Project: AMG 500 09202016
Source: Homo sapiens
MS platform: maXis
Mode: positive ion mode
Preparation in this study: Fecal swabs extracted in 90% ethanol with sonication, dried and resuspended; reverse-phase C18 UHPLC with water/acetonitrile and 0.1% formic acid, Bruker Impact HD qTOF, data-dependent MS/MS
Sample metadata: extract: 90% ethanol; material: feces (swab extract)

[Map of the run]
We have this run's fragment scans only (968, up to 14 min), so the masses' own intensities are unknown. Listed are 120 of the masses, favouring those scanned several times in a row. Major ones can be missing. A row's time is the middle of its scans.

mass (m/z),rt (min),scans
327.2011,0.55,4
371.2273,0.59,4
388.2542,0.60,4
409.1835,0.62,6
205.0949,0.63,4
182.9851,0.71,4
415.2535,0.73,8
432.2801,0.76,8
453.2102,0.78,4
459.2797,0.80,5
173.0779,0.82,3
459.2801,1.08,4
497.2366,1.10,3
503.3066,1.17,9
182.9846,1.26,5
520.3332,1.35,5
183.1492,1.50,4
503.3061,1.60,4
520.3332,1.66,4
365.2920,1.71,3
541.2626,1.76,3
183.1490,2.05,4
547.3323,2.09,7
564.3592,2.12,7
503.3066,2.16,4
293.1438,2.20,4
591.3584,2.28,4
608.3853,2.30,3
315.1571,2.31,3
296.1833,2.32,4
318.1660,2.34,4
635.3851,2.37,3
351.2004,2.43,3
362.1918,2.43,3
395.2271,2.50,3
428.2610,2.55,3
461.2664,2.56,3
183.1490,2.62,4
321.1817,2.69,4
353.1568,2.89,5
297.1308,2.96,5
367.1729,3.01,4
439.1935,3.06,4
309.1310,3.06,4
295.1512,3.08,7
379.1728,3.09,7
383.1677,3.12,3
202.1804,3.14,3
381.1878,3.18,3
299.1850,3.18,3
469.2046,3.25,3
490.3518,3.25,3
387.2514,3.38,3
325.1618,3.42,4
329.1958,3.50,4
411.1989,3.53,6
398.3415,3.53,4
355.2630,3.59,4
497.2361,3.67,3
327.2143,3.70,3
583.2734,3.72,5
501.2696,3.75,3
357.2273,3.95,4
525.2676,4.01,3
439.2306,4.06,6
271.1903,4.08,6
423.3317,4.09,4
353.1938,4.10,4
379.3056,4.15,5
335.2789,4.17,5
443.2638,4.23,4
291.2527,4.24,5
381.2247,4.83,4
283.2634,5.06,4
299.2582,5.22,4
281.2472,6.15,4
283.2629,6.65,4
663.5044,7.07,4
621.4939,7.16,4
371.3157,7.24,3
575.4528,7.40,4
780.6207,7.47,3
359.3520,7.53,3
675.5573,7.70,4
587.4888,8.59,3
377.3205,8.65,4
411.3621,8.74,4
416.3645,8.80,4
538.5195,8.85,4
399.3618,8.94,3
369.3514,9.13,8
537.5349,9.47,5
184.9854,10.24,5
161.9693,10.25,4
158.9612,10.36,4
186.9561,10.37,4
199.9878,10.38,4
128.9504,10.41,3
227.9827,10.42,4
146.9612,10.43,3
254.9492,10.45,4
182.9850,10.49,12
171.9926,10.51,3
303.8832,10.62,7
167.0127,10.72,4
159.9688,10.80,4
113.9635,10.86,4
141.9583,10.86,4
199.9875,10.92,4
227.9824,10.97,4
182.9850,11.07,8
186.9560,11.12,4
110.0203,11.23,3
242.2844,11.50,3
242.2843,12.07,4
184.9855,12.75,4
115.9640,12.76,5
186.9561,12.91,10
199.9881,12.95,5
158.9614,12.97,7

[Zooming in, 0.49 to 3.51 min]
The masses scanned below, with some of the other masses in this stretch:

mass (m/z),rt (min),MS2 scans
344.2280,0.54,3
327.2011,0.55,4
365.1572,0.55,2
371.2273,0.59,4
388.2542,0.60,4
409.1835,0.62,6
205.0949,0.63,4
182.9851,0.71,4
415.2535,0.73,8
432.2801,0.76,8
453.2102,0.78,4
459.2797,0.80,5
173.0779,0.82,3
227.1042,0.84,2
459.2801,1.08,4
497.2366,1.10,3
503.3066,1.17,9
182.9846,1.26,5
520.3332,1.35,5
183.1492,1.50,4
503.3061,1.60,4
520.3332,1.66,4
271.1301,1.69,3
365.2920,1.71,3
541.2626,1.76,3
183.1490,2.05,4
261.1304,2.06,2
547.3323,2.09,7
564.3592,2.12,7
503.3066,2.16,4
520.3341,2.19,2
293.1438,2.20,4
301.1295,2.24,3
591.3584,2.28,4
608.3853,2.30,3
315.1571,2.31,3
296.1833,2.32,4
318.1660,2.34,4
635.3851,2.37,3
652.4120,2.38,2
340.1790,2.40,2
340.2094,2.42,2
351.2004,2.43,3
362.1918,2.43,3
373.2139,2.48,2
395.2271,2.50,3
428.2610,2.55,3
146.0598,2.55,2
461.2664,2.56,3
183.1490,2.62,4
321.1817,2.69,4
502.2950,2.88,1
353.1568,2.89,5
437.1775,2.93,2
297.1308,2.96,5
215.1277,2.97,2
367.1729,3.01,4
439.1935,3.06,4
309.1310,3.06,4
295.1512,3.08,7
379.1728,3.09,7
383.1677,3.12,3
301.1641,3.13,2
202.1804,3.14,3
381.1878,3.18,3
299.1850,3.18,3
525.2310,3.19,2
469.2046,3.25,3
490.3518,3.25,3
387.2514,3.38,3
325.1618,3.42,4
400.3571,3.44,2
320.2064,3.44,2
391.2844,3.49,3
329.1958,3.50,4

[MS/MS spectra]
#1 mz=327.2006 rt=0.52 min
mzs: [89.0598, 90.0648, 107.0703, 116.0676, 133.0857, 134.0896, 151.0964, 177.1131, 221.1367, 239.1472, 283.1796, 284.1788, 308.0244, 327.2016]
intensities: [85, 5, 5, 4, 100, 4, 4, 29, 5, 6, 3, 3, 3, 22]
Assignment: [M+H]+ of C14H30O8: heptaethylene glycol, OCCOCCOCCOCCOCCOCCOCCO, or an isomer much like it. Estimated probability 0.96.
Peak formulas, by exact mass:
- 89.0598 C4H9O2+
- 107.0703 C4H11O3+
- 133.0857 C6H13O3+
- 151.0964 C6H15O4+
- 239.1472 C10H23O6+ (C4H8O2 lost)
- 327.2016 C14H31O8+ (precursor)
Ranked candidates for C14H30O8 [M+H]+:
- heptaethylene glycol, OCCOCCOCCOCCOCCOCCOCCO 47%
- something else 53%

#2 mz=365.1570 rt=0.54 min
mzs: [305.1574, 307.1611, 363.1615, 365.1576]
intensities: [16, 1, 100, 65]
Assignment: Elutes with scan 1, and the two masses fit one molecule, C14H30O8, as [M+H]+ there and [M+K]+ here. So this ion is probably C14H30KO8+.

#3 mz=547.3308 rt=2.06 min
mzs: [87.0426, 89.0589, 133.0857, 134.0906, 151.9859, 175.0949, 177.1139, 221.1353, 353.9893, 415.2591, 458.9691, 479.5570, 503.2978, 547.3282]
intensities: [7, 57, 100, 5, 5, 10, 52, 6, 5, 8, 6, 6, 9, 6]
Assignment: [M+H]+ of C24H50O13, probably dodecaethylene glycol, OCCOCCOCCOCCOCCOCCOCCOCCOCCOCCOCCOCCO. Estimated probability 0.84.
Peak formulas, by exact mass:
- 89.0589 C4H9O2+ from *CCOCCO
- 133.0857 C6H13O3+ from *CCOCCOCCO
- 547.3282 C24H51O13+ (precursor)
Ranked candidates for C24H50O13 [M+H]+:
- dodecaethylene glycol, OCCOCCOCCOCCOCCOCCOCCOCCOCCOCCOCCOCCO 84%
- something else 16%

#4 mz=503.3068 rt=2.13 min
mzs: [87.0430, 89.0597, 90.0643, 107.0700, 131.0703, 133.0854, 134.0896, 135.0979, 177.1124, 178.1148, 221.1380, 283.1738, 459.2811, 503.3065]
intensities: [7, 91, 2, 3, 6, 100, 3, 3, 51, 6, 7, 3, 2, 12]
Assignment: Level 2: undecaethylene glycol | C22H46O12 | [M+H]+ | C(COCCOCCOCCOCCOCCOCCOCCO)OCCOCCOCCO.
Peak formulas, by exact mass:
- 87.0430 C4H7O2+
- 89.0597 C4H9O2+ from *CCOCCO
- 107.0700 C4H11O3+ from *OCCOCCO
- 131.0703 C6H11O3+
- 133.0854 C6H13O3+ from *CCOCCOCCO
- 177.1124 C8H17O4+ from *CCOCCOCCOCCO
- 221.1380 C10H21O5+ from *CCOCCOCCOCCOCCO
- 283.1738 C12H27O7+ from *OCCOCCOCCOCCOCCOCCO
- 459.2811 C20H43O11+ (C2H4O lost)
- 503.3065 C22H47O12+ (precursor)

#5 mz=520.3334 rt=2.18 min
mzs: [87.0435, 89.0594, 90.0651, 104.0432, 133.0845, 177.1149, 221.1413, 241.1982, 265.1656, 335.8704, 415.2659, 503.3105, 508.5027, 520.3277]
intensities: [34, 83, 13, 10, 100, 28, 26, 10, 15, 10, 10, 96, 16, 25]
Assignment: Appears at about the same time as scan 4, and together they fit one molecule, C22H46O12, as [M+H]+ there and [M+NH4]+ here. So this ion is probably C22H50NO12+.

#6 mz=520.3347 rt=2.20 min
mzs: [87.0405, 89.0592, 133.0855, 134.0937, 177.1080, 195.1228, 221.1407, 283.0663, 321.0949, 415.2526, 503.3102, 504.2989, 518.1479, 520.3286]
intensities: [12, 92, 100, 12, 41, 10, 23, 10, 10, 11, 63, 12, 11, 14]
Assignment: Appears at about the same time as scan 4, and the two masses fit one molecule, C22H46O12, as [M+H]+ there and [M+NH4]+ here. The ion is then C22H50NO12+.
Peak formulas, by exact mass:
- 89.0592 C4H9O2+
- 133.0855 C6H13O3+
- 195.1228 C8H19O5+
- 221.1407 C13H19NO2+•
- 283.0663 C9H15O10+
- 415.2526 C18H39O10+
- 504.2989 C21H46NO12+ (CH4 lost)
- 520.3286 C22H50NO12+ (precursor)

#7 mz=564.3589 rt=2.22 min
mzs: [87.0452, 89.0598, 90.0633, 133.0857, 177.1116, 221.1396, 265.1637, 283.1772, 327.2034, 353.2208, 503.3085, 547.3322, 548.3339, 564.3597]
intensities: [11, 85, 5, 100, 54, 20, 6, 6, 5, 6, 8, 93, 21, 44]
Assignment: Comes out with scan 3, and the two masses fit one molecule, C24H50O13, as [M+H]+ there and [M+NH4]+ here. So this ion is probably C24H54NO13+.
Peak formulas, by exact mass:
- 89.0598 C4H9O2+
- 133.0857 C6H13O3+
- 177.1116 C8H17O4+
- 221.1396 C13H19NO2+•
- 265.1637 C12H25O6+
- 547.3322 C24H51O13+ (NH3 lost)
- 564.3597 C24H54NO13+ (precursor)

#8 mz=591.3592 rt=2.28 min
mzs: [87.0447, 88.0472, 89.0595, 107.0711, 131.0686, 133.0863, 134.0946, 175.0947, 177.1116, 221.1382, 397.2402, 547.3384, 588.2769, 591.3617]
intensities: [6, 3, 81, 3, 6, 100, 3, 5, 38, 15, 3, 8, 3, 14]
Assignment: Best structure, with high confidence: HO-PEG13-OH, OCCOCCOCCOCCOCCOCCOCCOCCOCCOCCOCCOCCOCCO (C26H54O14, [M+H]+). Estimated probability 0.93.
Peak formulas, by exact mass:
- 87.0447 C4H7O2+
- 89.0595 C4H9O2+ from *CCOCCO
- 133.0863 C6H13O3+ from *CCOCCOCCO
- 177.1116 C8H17O4+ from *CCOCCOCCOCCO
- 221.1382 C10H21O5+ from *CCOCCOCCOCCOCCO
- 591.3617 C26H55O14+ (precursor)
Ranked candidates for C26H54O14 [M+H]+:
- HO-PEG13-OH, OCCOCCOCCOCCOCCOCCOCCOCCOCCOCCOCCOCCOCCO 93%
- something else 7%

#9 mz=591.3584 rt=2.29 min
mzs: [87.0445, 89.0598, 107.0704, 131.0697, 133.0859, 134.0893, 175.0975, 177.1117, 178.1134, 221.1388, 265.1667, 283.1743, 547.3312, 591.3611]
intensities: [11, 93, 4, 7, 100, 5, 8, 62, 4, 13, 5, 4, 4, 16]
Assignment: C26H54O14, seen as [M+H]+. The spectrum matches HO-PEG13-OH, OCCOCCOCCOCCOCCOCCOCCOCCOCCOCCOCCOCCOCCO (MSI level 2).
Peak formulas, by exact mass:
- 87.0445 C4H7O2+
- 89.0598 C4H9O2+ from *CCOCCO
- 131.0697 C6H11O3+
- 133.0859 C6H13O3+ from *CCOCCOCCO
- 177.1117 C8H17O4+ from *CCOCCOCCOCCO
- 221.1388 C10H21O5+ from *CCOCCOCCOCCOCCO
- 591.3611 C26H55O14+ (precursor)

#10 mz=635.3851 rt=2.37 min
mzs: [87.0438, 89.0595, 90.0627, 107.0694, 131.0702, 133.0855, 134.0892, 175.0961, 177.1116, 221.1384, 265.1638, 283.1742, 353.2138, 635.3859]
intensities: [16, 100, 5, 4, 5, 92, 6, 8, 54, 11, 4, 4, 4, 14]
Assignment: Ion formula C28H59O15+; adduct and structure open. Estimated probability 1.00. Likely class: Organooxygen compounds.
Peak formulas, by exact mass:
- 87.0438 C4H7O2+
- 89.0595 C4H9O2+
- 107.0694 C4H11O3+
- 131.0702 C6H11O3+
- 133.0855 C6H13O3+
- 175.0961 C8H15O4+
- 177.1116 C8H17O4+
- 221.1384 C10H21O5+
- 635.3859 C28H59O15+ (precursor)

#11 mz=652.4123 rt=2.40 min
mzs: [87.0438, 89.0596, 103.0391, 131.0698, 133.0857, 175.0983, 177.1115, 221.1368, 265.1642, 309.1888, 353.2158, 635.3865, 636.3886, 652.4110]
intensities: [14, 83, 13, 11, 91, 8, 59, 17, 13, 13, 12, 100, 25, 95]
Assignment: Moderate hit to HO-PEG14-OH, OCCOCCOCCOCCOCCOCCOCCOCCOCCOCCOCCOCCOCCOCCO; C28H58O15 as [M+NH4]+. The formula is firmer than the structure.
Peak formulas, by exact mass:
- 87.0438 C4H7O2+
- 89.0596 C4H9O2+
- 131.0698 C6H11O3+
- 133.0857 C6H13O3+
- 177.1115 C8H17O4+
- 221.1368 C10H21O5+
- 353.2158 C16H33O8+
- 635.3865 C28H59O15+ (NH3 lost)
- 652.4110 C28H62NO15+ (precursor)

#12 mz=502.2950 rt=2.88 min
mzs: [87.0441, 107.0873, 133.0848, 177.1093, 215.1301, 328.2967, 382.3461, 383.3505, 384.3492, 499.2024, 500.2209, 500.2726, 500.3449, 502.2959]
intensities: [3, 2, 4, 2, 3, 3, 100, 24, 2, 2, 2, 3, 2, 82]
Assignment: Tentative composition C27H45NNaO4S+. Another ion of the same compound would help confirm this.

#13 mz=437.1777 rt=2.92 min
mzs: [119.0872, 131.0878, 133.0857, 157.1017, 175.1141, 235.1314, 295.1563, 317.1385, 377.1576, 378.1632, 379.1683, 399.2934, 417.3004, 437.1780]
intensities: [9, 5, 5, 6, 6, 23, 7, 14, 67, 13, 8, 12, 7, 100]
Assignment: Likely formula C20H30O9 ([M+Na]+, ion C20H30NaO9+). Estimated probability 0.93.
Peak formulas, by exact mass:
- 133.0857 C6H13O3+
- 157.1017 C12H13+
- 235.1314 C14H19O3+
- 317.1385 C18H21O5+
- 437.1780 C20H30NaO9+ (precursor)
Ranked candidates for C20H30O9 [M+Na]+:
- C=C(CCOC(C)=O)CC1CC(OC(C)=O)C(OC(C)=O)C(CCOC(C)=O)O1 11%
- CC(=O)OC(C)CC(CC(CC1CC2CC(CC(=O)O2)O1)OC(C)=O)OC(C)=O (in silico) 9%
- CC(=O)OC(C)CC(CC(CC1CC(OC(C)=O)C=CO1)OC(C)=O)OC(C)=O (in silico) 5%
- C=CC(CC(COC(C)=O)OC(C)=O)OC(C=C)CC(COC(C)=O)OC(C)=O 4%
- something else 71%

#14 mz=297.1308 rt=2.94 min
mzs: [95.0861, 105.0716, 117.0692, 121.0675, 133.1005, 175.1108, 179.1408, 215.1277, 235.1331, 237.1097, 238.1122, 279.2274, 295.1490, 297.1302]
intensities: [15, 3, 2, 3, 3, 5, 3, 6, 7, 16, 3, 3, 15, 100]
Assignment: Ion formula C13H22NaO6+; adduct and structure open. Estimated probability 0.90.
Peak formulas, by exact mass:
- 95.0861 C7H11+
- 117.0692 C9H9+
- 133.1005 C10H13+
- 175.1108 C12H15O+
- 179.1408 C10H20NaO+
- 215.1277 C11H19O4+ (C2H3NaO2 lost)
- 237.1097 C11H18NaO4+ (C2H4O2 lost)
- 297.1302 C13H22NaO6+ (precursor)
Ranked candidates for C13H22O6 [M+Na]+:
- 4,7-diacetyloxyheptyl acetate, CC(=O)OCCCC(CCCOC(C)=O)OC(C)=O 17%
- CC(=O)OCCCCC(OC(C)=O)C(C)OC(C)=O (in silico) 5%
- something else 78%

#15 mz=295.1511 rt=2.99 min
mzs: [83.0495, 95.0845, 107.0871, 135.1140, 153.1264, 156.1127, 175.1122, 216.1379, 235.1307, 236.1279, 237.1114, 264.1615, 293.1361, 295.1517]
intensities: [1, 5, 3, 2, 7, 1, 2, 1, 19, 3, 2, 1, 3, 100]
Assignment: Likely formula C14H24O5 ([M+Na]+, ion C14H24NaO5+). Estimated probability 0.90.
Peak formulas, by exact mass:
- 83.0495 C5H7O+
- 95.0845 C7H11+
- 153.1264 C10H17O+
- 175.1122 C12H15O+
- 235.1307 C12H20NaO3+ (C2H4O2 lost)
- 295.1517 C14H24NaO5+ (precursor)
Ranked candidates for C14H24O5 [M+Na]+:
- CC(=O)OC1CC(C(C)(C)O)C(OC(C)=O)CC1C 32%
- CC(=O)OCC(C)C1OCC(OC(C)=O)C(C)C1C 5%
- CCC1(C(C)C)OC(OC(C)=O)C(OC(C)=O)C1C 5%
- [(3R,4S)-2-acetyloxy-4,5,5-triethyloxolan-3-yl] acetate, CCC1C(OC(C)=O)C(OC(C)=O)OC1(CC)CC 4%
- something else 54%

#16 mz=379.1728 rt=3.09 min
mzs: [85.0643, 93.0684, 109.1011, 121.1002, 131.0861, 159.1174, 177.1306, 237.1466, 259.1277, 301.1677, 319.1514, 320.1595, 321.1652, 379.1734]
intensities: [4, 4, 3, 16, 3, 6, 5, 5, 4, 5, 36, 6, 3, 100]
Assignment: Likely formula C18H28O7 ([M+Na]+, ion C18H28NaO7+). Estimated probability 0.92.
Peak formulas, by exact mass:
- 85.0643 C5H9O+
- 109.1011 C8H13+
- 121.1002 C9H13+
- 131.0861 C10H11+
- 159.1174 C12H15+
- 237.1466 C12H22NaO3+
- 319.1514 C16H24NaO5+ (C2H4O2 lost)
- 321.1652 C16H26NaO5+ (C2H2O2 lost)
- 379.1734 C18H28NaO7+ (precursor)

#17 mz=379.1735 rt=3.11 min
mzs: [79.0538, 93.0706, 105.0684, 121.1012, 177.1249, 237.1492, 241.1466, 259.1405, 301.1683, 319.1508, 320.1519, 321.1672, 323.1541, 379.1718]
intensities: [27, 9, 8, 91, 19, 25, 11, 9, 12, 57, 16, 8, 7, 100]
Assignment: Likely formula C18H28O7 ([M+Na]+, ion C18H28NaO7+). Estimated probability 0.95.
Peak formulas, by exact mass:
- 79.0538 C6H7+
- 93.0706 C7H9+
- 121.1012 C9H13+
- 177.1249 C10H18NaO+
- 237.1492 C14H21O3+
- 319.1508 C16H24NaO5+ (C2H4O2 lost)
- 321.1672 C16H26NaO5+ (C2H2O2 lost)

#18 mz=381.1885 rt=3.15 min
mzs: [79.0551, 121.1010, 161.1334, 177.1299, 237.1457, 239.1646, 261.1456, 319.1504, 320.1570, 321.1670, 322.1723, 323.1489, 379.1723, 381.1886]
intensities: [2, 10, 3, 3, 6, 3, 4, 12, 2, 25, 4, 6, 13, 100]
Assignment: Likely formula C18H30O7 ([M+Na]+, ion C18H30NaO7+). Estimated probability 0.97.
Peak formulas, by exact mass:
- 121.1010 C9H13+
- 237.1457 C12H22NaO3+
- 239.1646 C14H23O3+
- 261.1456 C14H22NaO3+
- 319.1504 C16H24NaO5+ (C2H6O2 lost)
- 321.1670 C16H26NaO5+ (C2H4O2 lost)
- 381.1886 C18H30NaO7+ (precursor)
Ranked candidates for C18H30O7 [M+Na]+:
- 2-[6-(2,4-diacetyloxybutyl)-3-methyloxan-2-yl]ethyl acetate, CC(=O)OCCC(CC1CCC(C)C(CCOC(C)=O)O1)OC(C)=O 16%
- something else 84%

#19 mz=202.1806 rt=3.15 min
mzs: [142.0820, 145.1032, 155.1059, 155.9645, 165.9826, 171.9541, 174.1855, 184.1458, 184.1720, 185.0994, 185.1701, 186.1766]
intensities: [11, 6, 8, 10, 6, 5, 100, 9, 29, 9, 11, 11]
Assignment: Likely formula C11H23NO2 ([M+H]+, ion C11H24NO2+). A better scan would help confirm this. Estimated probability 0.90.
Peak formulas, by exact mass:
- 174.1855 C10H24NO+ (CO lost)

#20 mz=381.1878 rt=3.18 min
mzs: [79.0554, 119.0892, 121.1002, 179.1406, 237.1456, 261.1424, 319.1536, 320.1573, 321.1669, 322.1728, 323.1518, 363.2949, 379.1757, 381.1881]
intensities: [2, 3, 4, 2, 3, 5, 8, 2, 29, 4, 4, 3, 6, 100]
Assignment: Likely formula C18H30O7 ([M+Na]+, ion C18H30NaO7+). Estimated probability 0.94.
Peak formulas, by exact mass:
- 121.1002 C9H13+
- 179.1406 C10H20NaO+
- 237.1456 C12H22NaO3+
- 321.1669 C16H26NaO5+ (C2H4O2 lost)
- 381.1881 C18H30NaO7+ (precursor)
Ranked candidates for C18H30O7 [M+Na]+:
- 2-[6-(2,4-diacetyloxybutyl)-3-methyloxan-2-yl]ethyl acetate, CC(=O)OCCC(CC1CCC(C)C(CCOC(C)=O)O1)OC(C)=O 15%
- something else 85%

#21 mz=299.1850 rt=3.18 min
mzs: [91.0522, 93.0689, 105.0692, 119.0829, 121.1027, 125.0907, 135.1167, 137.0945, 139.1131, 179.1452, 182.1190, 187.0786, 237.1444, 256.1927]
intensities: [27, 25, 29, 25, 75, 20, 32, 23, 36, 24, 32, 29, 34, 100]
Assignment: Tentative composition C16H27O5+. Some main peaks are unassigned, so the spectrum may be mixed.

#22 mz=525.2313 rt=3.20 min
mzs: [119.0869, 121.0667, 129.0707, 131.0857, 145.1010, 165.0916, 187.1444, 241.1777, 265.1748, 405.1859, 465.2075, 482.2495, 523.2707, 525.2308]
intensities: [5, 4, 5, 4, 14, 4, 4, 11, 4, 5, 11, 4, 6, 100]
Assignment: Tentative composition C24H38NaO11+. Estimated probability 0.54.
Peak formulas, by exact mass:
- 131.0857 C10H11+
- 145.1010 C11H13+
- 165.0916 C10H13O2+
- 241.1777 C12H26NaO3+
- 405.1859 C20H30NaO7+
- 465.2075 C22H34NaO9+ (C2H4O2 lost)
- 525.2308 C24H38NaO11+ (precursor)

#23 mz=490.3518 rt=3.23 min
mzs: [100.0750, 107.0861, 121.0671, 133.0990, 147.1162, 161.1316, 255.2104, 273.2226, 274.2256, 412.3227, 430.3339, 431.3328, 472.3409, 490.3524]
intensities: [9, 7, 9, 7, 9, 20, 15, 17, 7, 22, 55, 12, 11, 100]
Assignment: Ion formula C29H48NO5+; adduct and structure open. A better scan would help confirm this.

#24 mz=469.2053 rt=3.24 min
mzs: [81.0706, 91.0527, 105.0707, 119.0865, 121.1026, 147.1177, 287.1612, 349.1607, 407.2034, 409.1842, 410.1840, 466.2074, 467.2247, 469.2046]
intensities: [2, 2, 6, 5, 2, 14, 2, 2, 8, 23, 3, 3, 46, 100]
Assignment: Tentative composition C21H34NaO10+. Another ion of the same compound would help confirm this.

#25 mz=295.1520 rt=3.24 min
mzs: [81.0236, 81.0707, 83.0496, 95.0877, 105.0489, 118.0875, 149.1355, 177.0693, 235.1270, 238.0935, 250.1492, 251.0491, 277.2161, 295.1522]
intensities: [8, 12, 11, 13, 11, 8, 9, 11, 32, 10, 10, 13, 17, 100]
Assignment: Ion formula C14H24NaO5+; adduct and structure open. A better scan would help confirm this.

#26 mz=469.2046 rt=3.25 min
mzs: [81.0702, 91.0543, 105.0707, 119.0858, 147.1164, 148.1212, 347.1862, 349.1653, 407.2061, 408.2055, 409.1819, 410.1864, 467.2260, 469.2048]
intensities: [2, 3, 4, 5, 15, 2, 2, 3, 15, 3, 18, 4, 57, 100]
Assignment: Tentative composition C21H34NaO10+. Another ion of the same compound would help confirm this.

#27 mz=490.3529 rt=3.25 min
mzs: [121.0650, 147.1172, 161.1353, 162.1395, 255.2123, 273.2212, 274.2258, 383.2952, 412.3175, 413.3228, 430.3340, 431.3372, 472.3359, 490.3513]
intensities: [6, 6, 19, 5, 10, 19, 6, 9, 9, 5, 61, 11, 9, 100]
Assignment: Ion formula C29H48NO5+; adduct and structure open. A better scan would help confirm this.

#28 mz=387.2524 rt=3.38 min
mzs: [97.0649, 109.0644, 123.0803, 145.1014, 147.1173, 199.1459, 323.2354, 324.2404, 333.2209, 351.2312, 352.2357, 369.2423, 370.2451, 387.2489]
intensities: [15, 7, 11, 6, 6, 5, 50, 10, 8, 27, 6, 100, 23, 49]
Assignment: Tentatively 3,12-Dioxochol-4-en-24-oic Acid, CC(CCC(=O)O)C1CCC2C3CCC4=CC(=O)CCC4(C)C3CC(=O)C12C or a related isomer (C24H34O4, [M+H]+). Estimated probability 0.51.
Peak formulas, by exact mass:
- 97.0649 C6H9O+
- 109.0644 C7H9O+
- 123.0803 C8H11O+
- 145.1014 C11H13+
- 147.1173 C11H15+
- 323.2354 C23H31O+ (CH2O2 + H2O lost)
- 333.2209 C24H29O+ (3 H2O lost)
- 351.2312 C24H31O2+ (2 H2O lost)
- 369.2423 C24H33O3+ (H2O lost)
- 387.2489 C24H35O4+ (precursor)
Ranked candidates for C24H34O4 [M+H]+:
- 3,12-Dioxochol-4-en-24-oic Acid, CC(CCC(=O)O)C1CCC2C3CCC4=CC(=O)CCC4(C)C3CC(=O)C12C 40%
- CC12CCC(=O)C=C1CCC1C2CCC2(C)C1C1CCC1C2(O)CCC(=O)O 3%
- something else 57%

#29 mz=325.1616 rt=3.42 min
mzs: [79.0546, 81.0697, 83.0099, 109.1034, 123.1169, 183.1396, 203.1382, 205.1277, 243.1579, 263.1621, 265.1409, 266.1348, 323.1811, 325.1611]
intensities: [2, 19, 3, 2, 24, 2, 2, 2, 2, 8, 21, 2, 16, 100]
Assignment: Likely formula C15H26O6 ([M+Na]+, ion C15H26NaO6+). Estimated probability 0.95.
Peak formulas, by exact mass:
- 79.0546 C6H7+
- 81.0697 C6H9+
- 83.0099 C2H4NaO2+
- 123.1169 C9H15+
- 243.1579 C13H23O4+ (C2H3NaO2 lost)
- 263.1621 C14H24NaO3+ (CH2O3 lost)
- 265.1409 C13H22NaO4+ (C2H4O2 lost)
- 325.1611 C15H26NaO6+ (precursor)
Ranked candidates for C15H26O6 [M+Na]+:
- 2,2-bis(acetyloxymethyl)heptyl acetate, CCCCCC(COC(C)=O)(COC(C)=O)COC(C)=O 8%
- (3,6-diacetyloxy-2,4-dimethylheptyl) acetate, CC(=O)OCC(C)C(OC(C)=O)C(C)CC(C)OC(C)=O 8%
- something else 84%

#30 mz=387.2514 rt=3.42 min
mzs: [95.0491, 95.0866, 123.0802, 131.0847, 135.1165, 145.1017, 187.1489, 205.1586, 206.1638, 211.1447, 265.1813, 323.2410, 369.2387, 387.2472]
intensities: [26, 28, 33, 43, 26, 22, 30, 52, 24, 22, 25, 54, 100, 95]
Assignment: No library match. No formula scored well. Small ions: 135.1165 C10H15+, 131.0847 C10H11+, 123.0802 C8H11O+, 95.0491 C6H7O+.

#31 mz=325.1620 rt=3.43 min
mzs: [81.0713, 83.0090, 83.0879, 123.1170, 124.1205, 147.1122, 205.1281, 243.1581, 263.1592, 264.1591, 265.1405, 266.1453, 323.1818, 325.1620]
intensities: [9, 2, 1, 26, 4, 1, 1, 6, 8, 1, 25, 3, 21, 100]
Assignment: Tentative composition C15H26NaO6+. A better scan would help confirm this. Estimated probability 0.81.
Peak formulas, by exact mass:
- 123.1170 C9H15+
- 243.1581 C13H23O4+ (C2H3NaO2 lost)
- 265.1405 C13H22NaO4+ (C2H4O2 lost)
- 325.1620 C15H26NaO6+ (precursor)

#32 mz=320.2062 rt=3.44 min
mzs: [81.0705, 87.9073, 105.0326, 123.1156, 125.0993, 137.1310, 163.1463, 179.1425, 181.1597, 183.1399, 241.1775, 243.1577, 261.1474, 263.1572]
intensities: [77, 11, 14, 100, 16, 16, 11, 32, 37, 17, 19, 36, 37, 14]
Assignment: Elutes with scan 29, and together they fit one molecule, C15H26O6, as [M+Na]+ there and [M+NH4]+ here. So this ion is probably C15H30NO6+.
Peak formulas, by exact mass:
- 81.0705 C6H9+
- 105.0326 C7H5O+
- 123.1156 C9H15+
- 179.1425 C12H19O+
- 243.1577 C13H23O4+ (C2H7NO2 lost)

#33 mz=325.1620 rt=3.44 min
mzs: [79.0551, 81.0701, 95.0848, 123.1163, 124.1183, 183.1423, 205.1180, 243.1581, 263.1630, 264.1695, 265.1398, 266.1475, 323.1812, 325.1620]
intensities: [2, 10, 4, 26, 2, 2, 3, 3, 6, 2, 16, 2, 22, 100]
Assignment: Likely formula C15H26O6 ([M+Na]+, ion C15H26NaO6+). Estimated probability 0.96.
Peak formulas, by exact mass:
- 81.0701 C6H9+
- 95.0848 C7H11+
- 123.1163 C9H15+
- 243.1581 C13H23O4+ (C2H3NaO2 lost)
- 265.1398 C13H22NaO4+ (C2H4O2 lost)
- 325.1620 C15H26NaO6+ (precursor)
Ranked candidates for C15H26O6 [M+Na]+:
- 2,2-bis(acetyloxymethyl)heptyl acetate, CCCCCC(COC(C)=O)(COC(C)=O)COC(C)=O 8%
- (3,6-diacetyloxy-2,4-dimethylheptyl) acetate, CC(=O)OCC(C)C(OC(C)=O)C(C)CC(C)OC(C)=O 8%
- something else 84%

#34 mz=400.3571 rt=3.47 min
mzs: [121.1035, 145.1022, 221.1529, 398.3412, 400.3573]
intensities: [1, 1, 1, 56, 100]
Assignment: Tentative composition C27H46NO+.

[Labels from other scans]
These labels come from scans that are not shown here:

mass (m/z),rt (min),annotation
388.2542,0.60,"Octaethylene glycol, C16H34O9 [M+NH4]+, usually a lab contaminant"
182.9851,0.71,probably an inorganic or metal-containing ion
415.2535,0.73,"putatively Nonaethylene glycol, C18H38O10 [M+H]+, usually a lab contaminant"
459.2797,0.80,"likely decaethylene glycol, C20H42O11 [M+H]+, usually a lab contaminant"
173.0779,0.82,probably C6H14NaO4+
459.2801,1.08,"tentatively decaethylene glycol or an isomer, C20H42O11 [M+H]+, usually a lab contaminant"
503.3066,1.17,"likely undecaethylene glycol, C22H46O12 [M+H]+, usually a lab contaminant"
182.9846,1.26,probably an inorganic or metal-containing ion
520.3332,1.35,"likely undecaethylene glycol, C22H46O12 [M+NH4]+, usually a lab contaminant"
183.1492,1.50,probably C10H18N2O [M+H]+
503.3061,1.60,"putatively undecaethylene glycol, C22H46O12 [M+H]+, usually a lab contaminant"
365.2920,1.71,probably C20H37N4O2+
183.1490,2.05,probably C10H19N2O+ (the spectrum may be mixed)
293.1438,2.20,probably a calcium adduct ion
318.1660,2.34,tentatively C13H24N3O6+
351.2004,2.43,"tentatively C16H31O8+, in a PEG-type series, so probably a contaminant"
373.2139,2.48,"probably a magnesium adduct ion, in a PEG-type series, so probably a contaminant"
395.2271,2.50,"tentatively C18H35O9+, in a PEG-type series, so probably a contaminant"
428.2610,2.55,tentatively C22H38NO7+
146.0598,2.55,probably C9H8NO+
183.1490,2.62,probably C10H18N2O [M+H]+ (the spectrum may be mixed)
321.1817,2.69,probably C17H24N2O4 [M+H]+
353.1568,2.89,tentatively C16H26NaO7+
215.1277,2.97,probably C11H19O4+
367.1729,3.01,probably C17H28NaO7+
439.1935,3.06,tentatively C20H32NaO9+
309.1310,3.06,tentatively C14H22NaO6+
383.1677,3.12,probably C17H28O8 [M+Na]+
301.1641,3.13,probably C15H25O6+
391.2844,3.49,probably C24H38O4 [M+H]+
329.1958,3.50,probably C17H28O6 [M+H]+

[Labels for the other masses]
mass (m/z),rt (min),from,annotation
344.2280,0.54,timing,"probably [M+NH4]+ of the molecule that gives 327.2011 (heptaethylene glycol or an isomer), usually a lab contaminant"
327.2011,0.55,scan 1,"heptaethylene glycol or an isomer, C14H30O8 [M+H]+, usually a lab contaminant"
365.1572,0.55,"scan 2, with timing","probably [M+K]+ of the molecule that gives 327.2011 (heptaethylene glycol or an isomer), usually a lab contaminant"
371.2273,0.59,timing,"probably [M+H]+ of the molecule that gives 388.2542 (Octaethylene glycol), usually a lab contaminant"
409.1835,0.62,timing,"probably [M+K]+ of the molecule that gives 388.2542 (Octaethylene glycol), usually a lab contaminant"
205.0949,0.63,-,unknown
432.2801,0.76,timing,"probably [M+NH4]+ of the molecule that gives 415.2535 (putatively Nonaethylene glycol), usually a lab contaminant"
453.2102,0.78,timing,"probably [M+K]+ of the molecule that gives 415.2535 (putatively Nonaethylene glycol), usually a lab contaminant"
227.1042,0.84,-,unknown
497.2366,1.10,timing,"probably [M+K]+ of the molecule that gives 459.2801 (tentatively decaethylene glycol or an isomer), usually a lab contaminant"
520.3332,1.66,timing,"probably [M+NH4]+ of the molecule that gives 503.3061 (putatively undecaethylene glycol), usually a lab contaminant"
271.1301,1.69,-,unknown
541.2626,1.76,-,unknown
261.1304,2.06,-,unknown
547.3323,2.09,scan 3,"likely dodecaethylene glycol, C24H50O13 [M+H]+, usually a lab contaminant"
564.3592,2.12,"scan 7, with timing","probably [M+NH4]+ of the molecule that gives 547.3323 (likely dodecaethylene glycol), usually a lab contaminant"
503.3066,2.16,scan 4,"putatively undecaethylene glycol, C22H46O12 [M+H]+, usually a lab contaminant"
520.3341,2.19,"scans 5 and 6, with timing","probably [M+NH4]+ of the molecule that gives 503.3066 (putatively undecaethylene glycol), usually a lab contaminant"
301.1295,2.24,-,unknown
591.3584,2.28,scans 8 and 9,"HO-PEG13-OH, C26H54O14 [M+H]+, usually a lab contaminant"
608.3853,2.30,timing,"probably [M+NH4]+ of the molecule that gives 591.3584 (HO-PEG13-OH), usually a lab contaminant"
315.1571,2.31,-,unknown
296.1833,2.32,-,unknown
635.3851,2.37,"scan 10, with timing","probably [M+H]+ of the molecule that gives 652.4120 (tentatively HO-PEG14-OH or an isomer), usually a lab contaminant"
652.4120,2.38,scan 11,"tentatively HO-PEG14-OH or an isomer, C28H58O15 [M+NH4]+, usually a lab contaminant"
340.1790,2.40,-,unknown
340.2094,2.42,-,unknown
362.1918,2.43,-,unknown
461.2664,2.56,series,"likely an ethoxylated polymer, one of a series 44.026 Da apart in neutral mass"
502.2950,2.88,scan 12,tentatively C27H45NNaO4S+
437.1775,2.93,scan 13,probably C20H30O9 [M+Na]+
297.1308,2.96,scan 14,C13H22NaO6+
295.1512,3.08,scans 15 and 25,probably C14H24O5 [M+Na]+
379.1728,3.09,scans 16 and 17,probably C18H28O7 [M+Na]+
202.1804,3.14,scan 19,probably C11H23NO2 [M+H]+
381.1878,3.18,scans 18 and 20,probably C18H30O7 [M+Na]+
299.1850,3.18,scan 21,tentatively C16H27O5+ (the spectrum may be mixed)
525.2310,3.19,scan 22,tentatively C24H38NaO11+
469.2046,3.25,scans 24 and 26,tentatively C21H34NaO10+
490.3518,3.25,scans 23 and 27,probably C29H48NO5+
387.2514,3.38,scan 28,"tentatively 3,12-Dioxochol-4-en-24-oic Acid or an isomer, C24H34O4 [M+H]+"
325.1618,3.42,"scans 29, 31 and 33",probably C15H26O6 [M+Na]+
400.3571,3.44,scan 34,tentatively C27H46NO+
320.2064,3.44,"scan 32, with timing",probably [M+NH4]+ of the molecule that gives 325.1618 (C15H26O6)

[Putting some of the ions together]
- At 0.55 min, 3 masses probably come from one molecule, heptaethylene glycol or an isomer (C14H30O8), usually a lab contaminant: 327.2011 [M+H]+, 344.2280 [M+NH4]+ and 365.1572 [M+K]+.
- At 0.60 min, 3 masses probably come from one molecule, Octaethylene glycol (C16H34O9), usually a lab contaminant: 388.2542 [M+NH4]+, 371.2273 [M+H]+ and 409.1835 [M+K]+.
- At 0.73 min, 3 masses probably come from one molecule, putatively Nonaethylene glycol (C18H38O10), usually a lab contaminant: 415.2535 [M+H]+, 432.2801 [M+NH4]+ and 453.2102 [M+K]+.
- At 1.08 min, 2 masses probably come from one molecule, tentatively decaethylene glycol or an isomer (C20H42O11), usually a lab contaminant: 459.2801 [M+H]+ and 497.2366 [M+K]+.
- At 1.60 min, 2 masses probably come from one molecule, putatively undecaethylene glycol (C22H46O12), usually a lab contaminant: 503.3061 [M+H]+ and 520.3332 [M+NH4]+.
- At 2.09 min, 2 masses probably come from one molecule, likely dodecaethylene glycol (C24H50O13), usually a lab contaminant: 547.3323 [M+H]+ and 564.3592 [M+NH4]+.
- At 2.16 min, 2 masses probably come from one molecule, putatively undecaethylene glycol (C22H46O12), usually a lab contaminant: 503.3066 [M+H]+ and 520.3341 [M+NH4]+.
- At 2.28 min, 2 masses probably come from one molecule, HO-PEG13-OH (C26H54O14), usually a lab contaminant: 591.3584 [M+H]+ and 608.3853 [M+NH4]+.
- At 2.38 min, 2 masses probably come from one molecule, tentatively HO-PEG14-OH or an isomer (C28H58O15), usually a lab contaminant: 652.4120 [M+NH4]+ and 635.3851 [M+H]+.
- At 3.42 min, 2 masses probably come from one molecule, C15H26O6: 325.1618 [M+Na]+ and 320.2064 [M+NH4]+.